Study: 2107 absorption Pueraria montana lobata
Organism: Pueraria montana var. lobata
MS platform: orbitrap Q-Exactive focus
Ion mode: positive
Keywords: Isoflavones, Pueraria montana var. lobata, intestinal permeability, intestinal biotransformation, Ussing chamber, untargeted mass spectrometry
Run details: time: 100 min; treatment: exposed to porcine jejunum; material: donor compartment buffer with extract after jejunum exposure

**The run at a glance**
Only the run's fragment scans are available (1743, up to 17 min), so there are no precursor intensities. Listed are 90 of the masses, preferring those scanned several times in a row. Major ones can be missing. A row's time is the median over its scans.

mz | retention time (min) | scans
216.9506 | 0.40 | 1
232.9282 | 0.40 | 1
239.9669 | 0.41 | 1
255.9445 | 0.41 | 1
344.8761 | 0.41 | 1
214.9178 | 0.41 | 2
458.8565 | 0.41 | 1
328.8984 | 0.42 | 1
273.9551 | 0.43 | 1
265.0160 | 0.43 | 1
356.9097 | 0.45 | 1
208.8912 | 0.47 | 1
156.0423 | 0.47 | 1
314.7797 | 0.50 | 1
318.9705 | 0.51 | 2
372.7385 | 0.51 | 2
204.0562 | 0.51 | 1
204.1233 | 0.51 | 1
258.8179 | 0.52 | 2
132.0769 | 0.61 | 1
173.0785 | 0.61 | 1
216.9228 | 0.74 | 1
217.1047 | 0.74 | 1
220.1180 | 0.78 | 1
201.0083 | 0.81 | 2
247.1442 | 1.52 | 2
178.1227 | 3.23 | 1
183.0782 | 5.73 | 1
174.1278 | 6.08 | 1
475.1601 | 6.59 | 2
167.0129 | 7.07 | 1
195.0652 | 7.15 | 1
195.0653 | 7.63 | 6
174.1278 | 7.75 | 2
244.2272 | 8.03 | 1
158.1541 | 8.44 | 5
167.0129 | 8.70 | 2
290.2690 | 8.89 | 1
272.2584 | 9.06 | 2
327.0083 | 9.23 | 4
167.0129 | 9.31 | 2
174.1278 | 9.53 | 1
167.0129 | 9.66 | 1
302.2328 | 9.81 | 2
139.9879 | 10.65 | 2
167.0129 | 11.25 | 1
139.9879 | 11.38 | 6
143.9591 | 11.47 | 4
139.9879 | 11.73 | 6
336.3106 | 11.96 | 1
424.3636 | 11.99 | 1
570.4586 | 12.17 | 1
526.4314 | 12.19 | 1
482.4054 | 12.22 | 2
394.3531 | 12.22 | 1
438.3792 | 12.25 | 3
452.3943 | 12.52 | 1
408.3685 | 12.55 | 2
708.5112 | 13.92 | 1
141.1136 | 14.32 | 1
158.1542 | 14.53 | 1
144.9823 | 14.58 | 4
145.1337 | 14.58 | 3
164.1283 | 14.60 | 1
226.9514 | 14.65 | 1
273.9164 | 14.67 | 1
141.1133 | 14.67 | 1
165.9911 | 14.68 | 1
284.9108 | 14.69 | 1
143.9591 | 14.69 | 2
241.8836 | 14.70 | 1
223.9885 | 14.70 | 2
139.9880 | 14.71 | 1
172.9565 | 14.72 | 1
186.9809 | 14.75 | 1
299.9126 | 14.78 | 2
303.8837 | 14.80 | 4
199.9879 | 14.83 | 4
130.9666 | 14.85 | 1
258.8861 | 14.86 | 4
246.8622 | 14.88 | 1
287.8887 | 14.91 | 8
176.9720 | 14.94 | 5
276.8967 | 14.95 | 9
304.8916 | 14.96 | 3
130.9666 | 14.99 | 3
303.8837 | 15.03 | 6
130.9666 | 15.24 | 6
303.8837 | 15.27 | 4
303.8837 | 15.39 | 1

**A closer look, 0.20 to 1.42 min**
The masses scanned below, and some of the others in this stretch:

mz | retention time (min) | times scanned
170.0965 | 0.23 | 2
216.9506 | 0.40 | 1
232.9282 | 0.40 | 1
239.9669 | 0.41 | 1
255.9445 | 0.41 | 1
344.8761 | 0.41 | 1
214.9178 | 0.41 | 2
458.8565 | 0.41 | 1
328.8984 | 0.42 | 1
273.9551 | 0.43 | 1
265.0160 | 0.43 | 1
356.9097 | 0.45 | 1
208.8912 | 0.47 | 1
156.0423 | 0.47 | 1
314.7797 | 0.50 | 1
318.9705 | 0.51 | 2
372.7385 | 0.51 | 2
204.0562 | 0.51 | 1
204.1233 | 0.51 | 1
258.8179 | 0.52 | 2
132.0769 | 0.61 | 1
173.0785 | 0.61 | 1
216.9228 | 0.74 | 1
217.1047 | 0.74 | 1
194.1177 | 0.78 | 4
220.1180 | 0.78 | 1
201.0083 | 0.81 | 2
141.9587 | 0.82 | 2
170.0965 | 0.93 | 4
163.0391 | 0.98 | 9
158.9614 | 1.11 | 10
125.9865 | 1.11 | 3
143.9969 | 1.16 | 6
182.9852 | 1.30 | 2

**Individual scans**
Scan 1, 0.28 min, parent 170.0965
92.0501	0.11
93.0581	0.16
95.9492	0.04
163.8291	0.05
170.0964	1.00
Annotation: Ion formula C12H12N+; adduct and structure open. Likely class: Benzene and substituted derivatives.
Fragment ions:
92.0501: C6H6N+ (C6H6 lost)
93.0581: C6H7N+•
170.0964: C12H12N+ precursor

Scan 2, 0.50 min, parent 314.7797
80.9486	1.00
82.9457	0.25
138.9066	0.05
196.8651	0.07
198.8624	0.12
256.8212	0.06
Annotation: Reads as inorganic or metal-containing ion.

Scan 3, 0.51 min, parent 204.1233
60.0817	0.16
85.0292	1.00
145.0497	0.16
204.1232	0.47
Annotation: Ion formula C9H18NO4+; adduct and structure open. Likely class: Carboxylic acids and derivatives.
Fragment ions:
60.0817: C3H10N+
85.0292: C4H5O2+
145.0497: C6H9O4+ (C3H9N lost)
204.1232: C9H18NO4+ precursor

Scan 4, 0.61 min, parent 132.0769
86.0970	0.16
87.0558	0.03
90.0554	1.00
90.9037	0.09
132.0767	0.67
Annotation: Likely Creatine, CN(CC(=O)O)C(=N)N (C4H9N3O2, [M+H]+). Likely class: Carboxylic acids and derivatives.
Ranked candidates for C4H9N3O2 [M+H]+:
Creatine, CN(CC(=O)O)C(=N)N: 0.88
other: 0.12
Fragment ions:
90.0554: C3H8NO2+ (CH2N2 lost)
132.0767: C4H10N3O2+ precursor

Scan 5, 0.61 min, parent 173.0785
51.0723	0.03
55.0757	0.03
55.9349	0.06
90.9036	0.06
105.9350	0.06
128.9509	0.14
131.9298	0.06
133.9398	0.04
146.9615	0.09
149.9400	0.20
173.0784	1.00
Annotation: Reads as inorganic or metal-containing ion.

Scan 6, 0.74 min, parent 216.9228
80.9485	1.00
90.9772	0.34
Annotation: Reads as inorganic or metal-containing ion.

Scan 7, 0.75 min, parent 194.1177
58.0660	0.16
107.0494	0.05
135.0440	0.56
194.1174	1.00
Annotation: [M]+ of C11H16NO2; best candidate, uncertain: (4-carboxyphenyl)methyl-trimethylazanium, C[N+](C)(C)Cc1ccc(C(=O)O)cc1.
Ranked candidates for C11H16NO2 [M]+:
(4-carboxyphenyl)methyl-trimethylazanium, C[N+](C)(C)Cc1ccc(C(=O)O)cc1: 0.58
(3-carboxyphenyl)methyl-trimethylazanium, C[N+](C)(C)Cc1cccc(C(=O)O)c1: 0.06
other: 0.36
Fragment ions:
58.0660: C3H8N+
107.0494: C7H7O+ (C4H9NO lost)
135.0440: C8H7O2+ (C3H9N lost)
194.1174: C11H16NO2+ precursor

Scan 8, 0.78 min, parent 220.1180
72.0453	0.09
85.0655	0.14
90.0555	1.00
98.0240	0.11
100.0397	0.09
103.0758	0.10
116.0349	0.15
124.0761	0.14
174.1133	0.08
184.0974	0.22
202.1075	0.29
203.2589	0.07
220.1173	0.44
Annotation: [M+H]+, C9H17NO5, CC(C)(CO)C(O)C(=O)NCCC(=O)O, pantothenic acid [level 2]. Belongs to Organooxygen compounds.
Fragment ions:
72.0453: C3H6NO+
85.0655: C5H9O+
90.0555: C3H8NO2+
98.0240: C4H4NO2+
100.0397: C4H6NO2+
103.0758: C5H11O2+ (piece *C(O)C(C)(C)CO)
116.0349: C4H6NO3+ (piece *C(=O)NCCC(=O)O)
124.0761: C7H10NO+
174.1133: C8H16NO3+ (CH2O2 lost)
184.0974: C9H14NO3+ (2 H2O lost)
202.1075: C9H16NO4+ (H2O lost)
220.1173: C9H18NO5+ precursor

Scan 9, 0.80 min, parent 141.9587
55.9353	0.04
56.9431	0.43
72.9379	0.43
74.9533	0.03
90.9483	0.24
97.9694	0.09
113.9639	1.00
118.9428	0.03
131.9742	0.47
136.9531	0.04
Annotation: Reads as inorganic or metal-containing ion.

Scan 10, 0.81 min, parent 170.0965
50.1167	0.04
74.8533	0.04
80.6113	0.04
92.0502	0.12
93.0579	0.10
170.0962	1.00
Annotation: Ion formula C12H12N+; adduct and structure open.
Fragment ions:
92.0502: C6H6N+ (C6H6 lost)
93.0579: C6H7N+•
170.0962: C12H12N+ precursor

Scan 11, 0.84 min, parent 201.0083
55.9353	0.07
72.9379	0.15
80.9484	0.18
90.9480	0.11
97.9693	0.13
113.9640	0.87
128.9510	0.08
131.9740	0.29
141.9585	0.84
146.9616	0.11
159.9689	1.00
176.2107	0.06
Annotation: Reads as inorganic or metal-containing ion.

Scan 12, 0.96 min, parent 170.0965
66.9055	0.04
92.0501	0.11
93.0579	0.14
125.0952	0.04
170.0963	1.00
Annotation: Ion formula C12H12N+; adduct and structure open. Likely class: Benzene and substituted derivatives.
Fragment ions:
92.0501: C6H6N+ (C6H6 lost)
93.0579: C6H7N+•
170.0963: C12H12N+ precursor

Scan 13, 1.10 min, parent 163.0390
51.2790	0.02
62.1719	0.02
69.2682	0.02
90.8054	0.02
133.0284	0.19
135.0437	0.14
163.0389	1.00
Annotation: Ion formula C9H7O3+; adduct and structure open.
Fragment ions:
133.0284: C8H5O2+ (CH2O lost)
135.0437: C8H7O2+ (CO lost)
163.0389: C9H7O3+ precursor

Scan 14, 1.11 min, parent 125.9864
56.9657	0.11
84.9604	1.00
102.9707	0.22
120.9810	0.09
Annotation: Reads as calcium adduct ion (CaC3H4NO2+).

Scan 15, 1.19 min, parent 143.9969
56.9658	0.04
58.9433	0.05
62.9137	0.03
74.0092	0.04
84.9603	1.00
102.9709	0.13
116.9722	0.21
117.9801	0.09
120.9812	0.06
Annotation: Reads as inorganic or metal-containing ion.

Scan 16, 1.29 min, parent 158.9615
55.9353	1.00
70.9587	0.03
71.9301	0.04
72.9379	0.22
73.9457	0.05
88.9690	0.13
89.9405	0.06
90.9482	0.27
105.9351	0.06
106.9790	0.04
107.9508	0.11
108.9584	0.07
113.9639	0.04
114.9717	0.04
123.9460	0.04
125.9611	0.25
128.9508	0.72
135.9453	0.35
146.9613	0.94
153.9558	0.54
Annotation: Reads as salt cluster ion.

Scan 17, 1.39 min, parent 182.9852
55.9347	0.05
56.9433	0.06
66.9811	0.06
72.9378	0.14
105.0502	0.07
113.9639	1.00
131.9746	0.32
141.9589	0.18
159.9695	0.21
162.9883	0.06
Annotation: Reads as inorganic or metal-containing ion.

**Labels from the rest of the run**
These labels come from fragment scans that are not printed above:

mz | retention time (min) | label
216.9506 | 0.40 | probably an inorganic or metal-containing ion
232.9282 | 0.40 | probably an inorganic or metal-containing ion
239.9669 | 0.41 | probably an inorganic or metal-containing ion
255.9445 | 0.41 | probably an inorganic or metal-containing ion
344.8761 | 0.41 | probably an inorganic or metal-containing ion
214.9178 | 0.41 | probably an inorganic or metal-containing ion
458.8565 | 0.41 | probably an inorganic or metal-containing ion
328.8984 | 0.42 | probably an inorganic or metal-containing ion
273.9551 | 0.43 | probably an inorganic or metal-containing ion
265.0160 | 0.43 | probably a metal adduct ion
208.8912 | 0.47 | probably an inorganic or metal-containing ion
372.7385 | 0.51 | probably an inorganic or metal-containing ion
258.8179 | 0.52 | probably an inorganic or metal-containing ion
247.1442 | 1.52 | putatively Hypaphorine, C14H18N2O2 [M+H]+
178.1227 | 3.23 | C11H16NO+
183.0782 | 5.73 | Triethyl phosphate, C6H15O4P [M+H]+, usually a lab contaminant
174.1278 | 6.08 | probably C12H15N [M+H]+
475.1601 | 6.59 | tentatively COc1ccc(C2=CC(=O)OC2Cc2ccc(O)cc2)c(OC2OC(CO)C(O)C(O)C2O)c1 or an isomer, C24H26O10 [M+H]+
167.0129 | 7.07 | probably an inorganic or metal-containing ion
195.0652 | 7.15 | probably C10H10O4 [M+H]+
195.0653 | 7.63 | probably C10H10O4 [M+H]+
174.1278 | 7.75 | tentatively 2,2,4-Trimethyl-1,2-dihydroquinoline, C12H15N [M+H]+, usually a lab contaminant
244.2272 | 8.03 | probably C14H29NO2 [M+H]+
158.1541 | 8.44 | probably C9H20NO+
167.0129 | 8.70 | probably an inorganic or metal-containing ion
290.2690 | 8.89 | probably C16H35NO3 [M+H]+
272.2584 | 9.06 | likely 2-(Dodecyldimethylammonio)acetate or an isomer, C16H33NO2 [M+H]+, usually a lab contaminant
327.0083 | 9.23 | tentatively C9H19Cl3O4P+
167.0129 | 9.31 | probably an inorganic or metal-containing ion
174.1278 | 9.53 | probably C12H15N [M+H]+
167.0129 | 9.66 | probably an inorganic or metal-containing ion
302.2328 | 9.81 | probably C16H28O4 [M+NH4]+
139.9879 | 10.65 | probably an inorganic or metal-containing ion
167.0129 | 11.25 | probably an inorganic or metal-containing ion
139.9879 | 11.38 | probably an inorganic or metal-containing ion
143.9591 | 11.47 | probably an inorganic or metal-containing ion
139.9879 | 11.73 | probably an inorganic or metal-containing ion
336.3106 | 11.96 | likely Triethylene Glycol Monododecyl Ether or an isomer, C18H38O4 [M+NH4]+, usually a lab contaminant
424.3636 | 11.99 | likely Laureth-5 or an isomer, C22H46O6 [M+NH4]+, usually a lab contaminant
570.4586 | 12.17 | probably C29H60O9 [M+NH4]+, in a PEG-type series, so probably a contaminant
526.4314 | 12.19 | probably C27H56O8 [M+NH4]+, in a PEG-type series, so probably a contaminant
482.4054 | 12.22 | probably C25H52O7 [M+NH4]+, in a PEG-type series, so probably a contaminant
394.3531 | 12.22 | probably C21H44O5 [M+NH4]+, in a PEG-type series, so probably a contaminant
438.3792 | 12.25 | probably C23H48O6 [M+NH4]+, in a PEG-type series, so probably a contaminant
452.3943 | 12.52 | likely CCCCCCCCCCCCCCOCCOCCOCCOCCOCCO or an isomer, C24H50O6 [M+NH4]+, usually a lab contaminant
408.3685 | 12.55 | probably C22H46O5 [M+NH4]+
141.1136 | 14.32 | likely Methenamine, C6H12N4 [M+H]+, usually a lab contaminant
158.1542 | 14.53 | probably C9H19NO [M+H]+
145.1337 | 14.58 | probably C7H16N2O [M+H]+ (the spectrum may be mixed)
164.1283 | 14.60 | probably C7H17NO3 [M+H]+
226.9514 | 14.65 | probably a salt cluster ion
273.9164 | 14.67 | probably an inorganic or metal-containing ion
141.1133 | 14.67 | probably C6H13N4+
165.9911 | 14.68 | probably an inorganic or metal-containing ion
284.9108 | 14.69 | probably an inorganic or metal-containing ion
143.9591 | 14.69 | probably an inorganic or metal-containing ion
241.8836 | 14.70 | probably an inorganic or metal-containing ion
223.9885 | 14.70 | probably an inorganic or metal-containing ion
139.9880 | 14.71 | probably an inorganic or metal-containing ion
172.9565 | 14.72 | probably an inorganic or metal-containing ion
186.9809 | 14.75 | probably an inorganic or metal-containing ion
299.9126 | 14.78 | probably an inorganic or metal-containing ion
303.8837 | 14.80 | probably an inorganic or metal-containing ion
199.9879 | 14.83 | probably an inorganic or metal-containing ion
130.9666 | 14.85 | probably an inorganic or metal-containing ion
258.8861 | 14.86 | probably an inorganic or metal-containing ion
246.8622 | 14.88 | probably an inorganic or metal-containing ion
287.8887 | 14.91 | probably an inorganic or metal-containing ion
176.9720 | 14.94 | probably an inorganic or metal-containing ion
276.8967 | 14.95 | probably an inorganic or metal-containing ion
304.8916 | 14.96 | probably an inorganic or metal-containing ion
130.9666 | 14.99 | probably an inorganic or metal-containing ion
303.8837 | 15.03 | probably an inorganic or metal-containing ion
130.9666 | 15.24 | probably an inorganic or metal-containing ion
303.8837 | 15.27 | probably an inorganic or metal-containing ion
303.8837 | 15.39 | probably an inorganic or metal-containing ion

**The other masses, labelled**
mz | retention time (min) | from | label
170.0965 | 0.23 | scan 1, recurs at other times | C12H12N+ (perhaps background, or a peak's tail)
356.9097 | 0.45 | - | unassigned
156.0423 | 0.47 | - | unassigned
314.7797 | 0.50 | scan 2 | probably an inorganic or metal-containing ion
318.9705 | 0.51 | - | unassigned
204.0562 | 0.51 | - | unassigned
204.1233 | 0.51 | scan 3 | C9H18NO4+
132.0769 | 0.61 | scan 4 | likely Creatine, C4H9N3O2 [M+H]+
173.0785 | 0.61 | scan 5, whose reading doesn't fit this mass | unassigned
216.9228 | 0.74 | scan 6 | probably an inorganic or metal-containing ion
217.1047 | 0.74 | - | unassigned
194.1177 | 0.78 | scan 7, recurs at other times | tentatively (4-carboxyphenyl)methyl-trimethylazanium, C11H16NO2 [M]+, usually a lab contaminant (perhaps background, or a peak's tail)
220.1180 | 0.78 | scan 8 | putatively pantothenic acid, C9H17NO5 [M+H]+
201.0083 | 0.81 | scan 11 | probably an inorganic or metal-containing ion
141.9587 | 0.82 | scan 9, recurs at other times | probably an inorganic or metal-containing ion (perhaps background, or a peak's tail)
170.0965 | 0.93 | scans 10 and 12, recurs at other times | C12H12N+ (perhaps background, or a peak's tail)
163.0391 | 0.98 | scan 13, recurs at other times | C9H7O3+ (perhaps background, or a peak's tail)
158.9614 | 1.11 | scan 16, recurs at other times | probably a salt cluster ion (perhaps background, or a peak's tail)
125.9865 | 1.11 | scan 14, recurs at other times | probably a calcium adduct ion (perhaps background, or a peak's tail)
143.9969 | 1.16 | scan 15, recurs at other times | probably an inorganic or metal-containing ion (perhaps background, or a peak's tail)
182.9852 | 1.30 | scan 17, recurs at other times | probably an inorganic or metal-containing ion (perhaps background, or a peak's tail)
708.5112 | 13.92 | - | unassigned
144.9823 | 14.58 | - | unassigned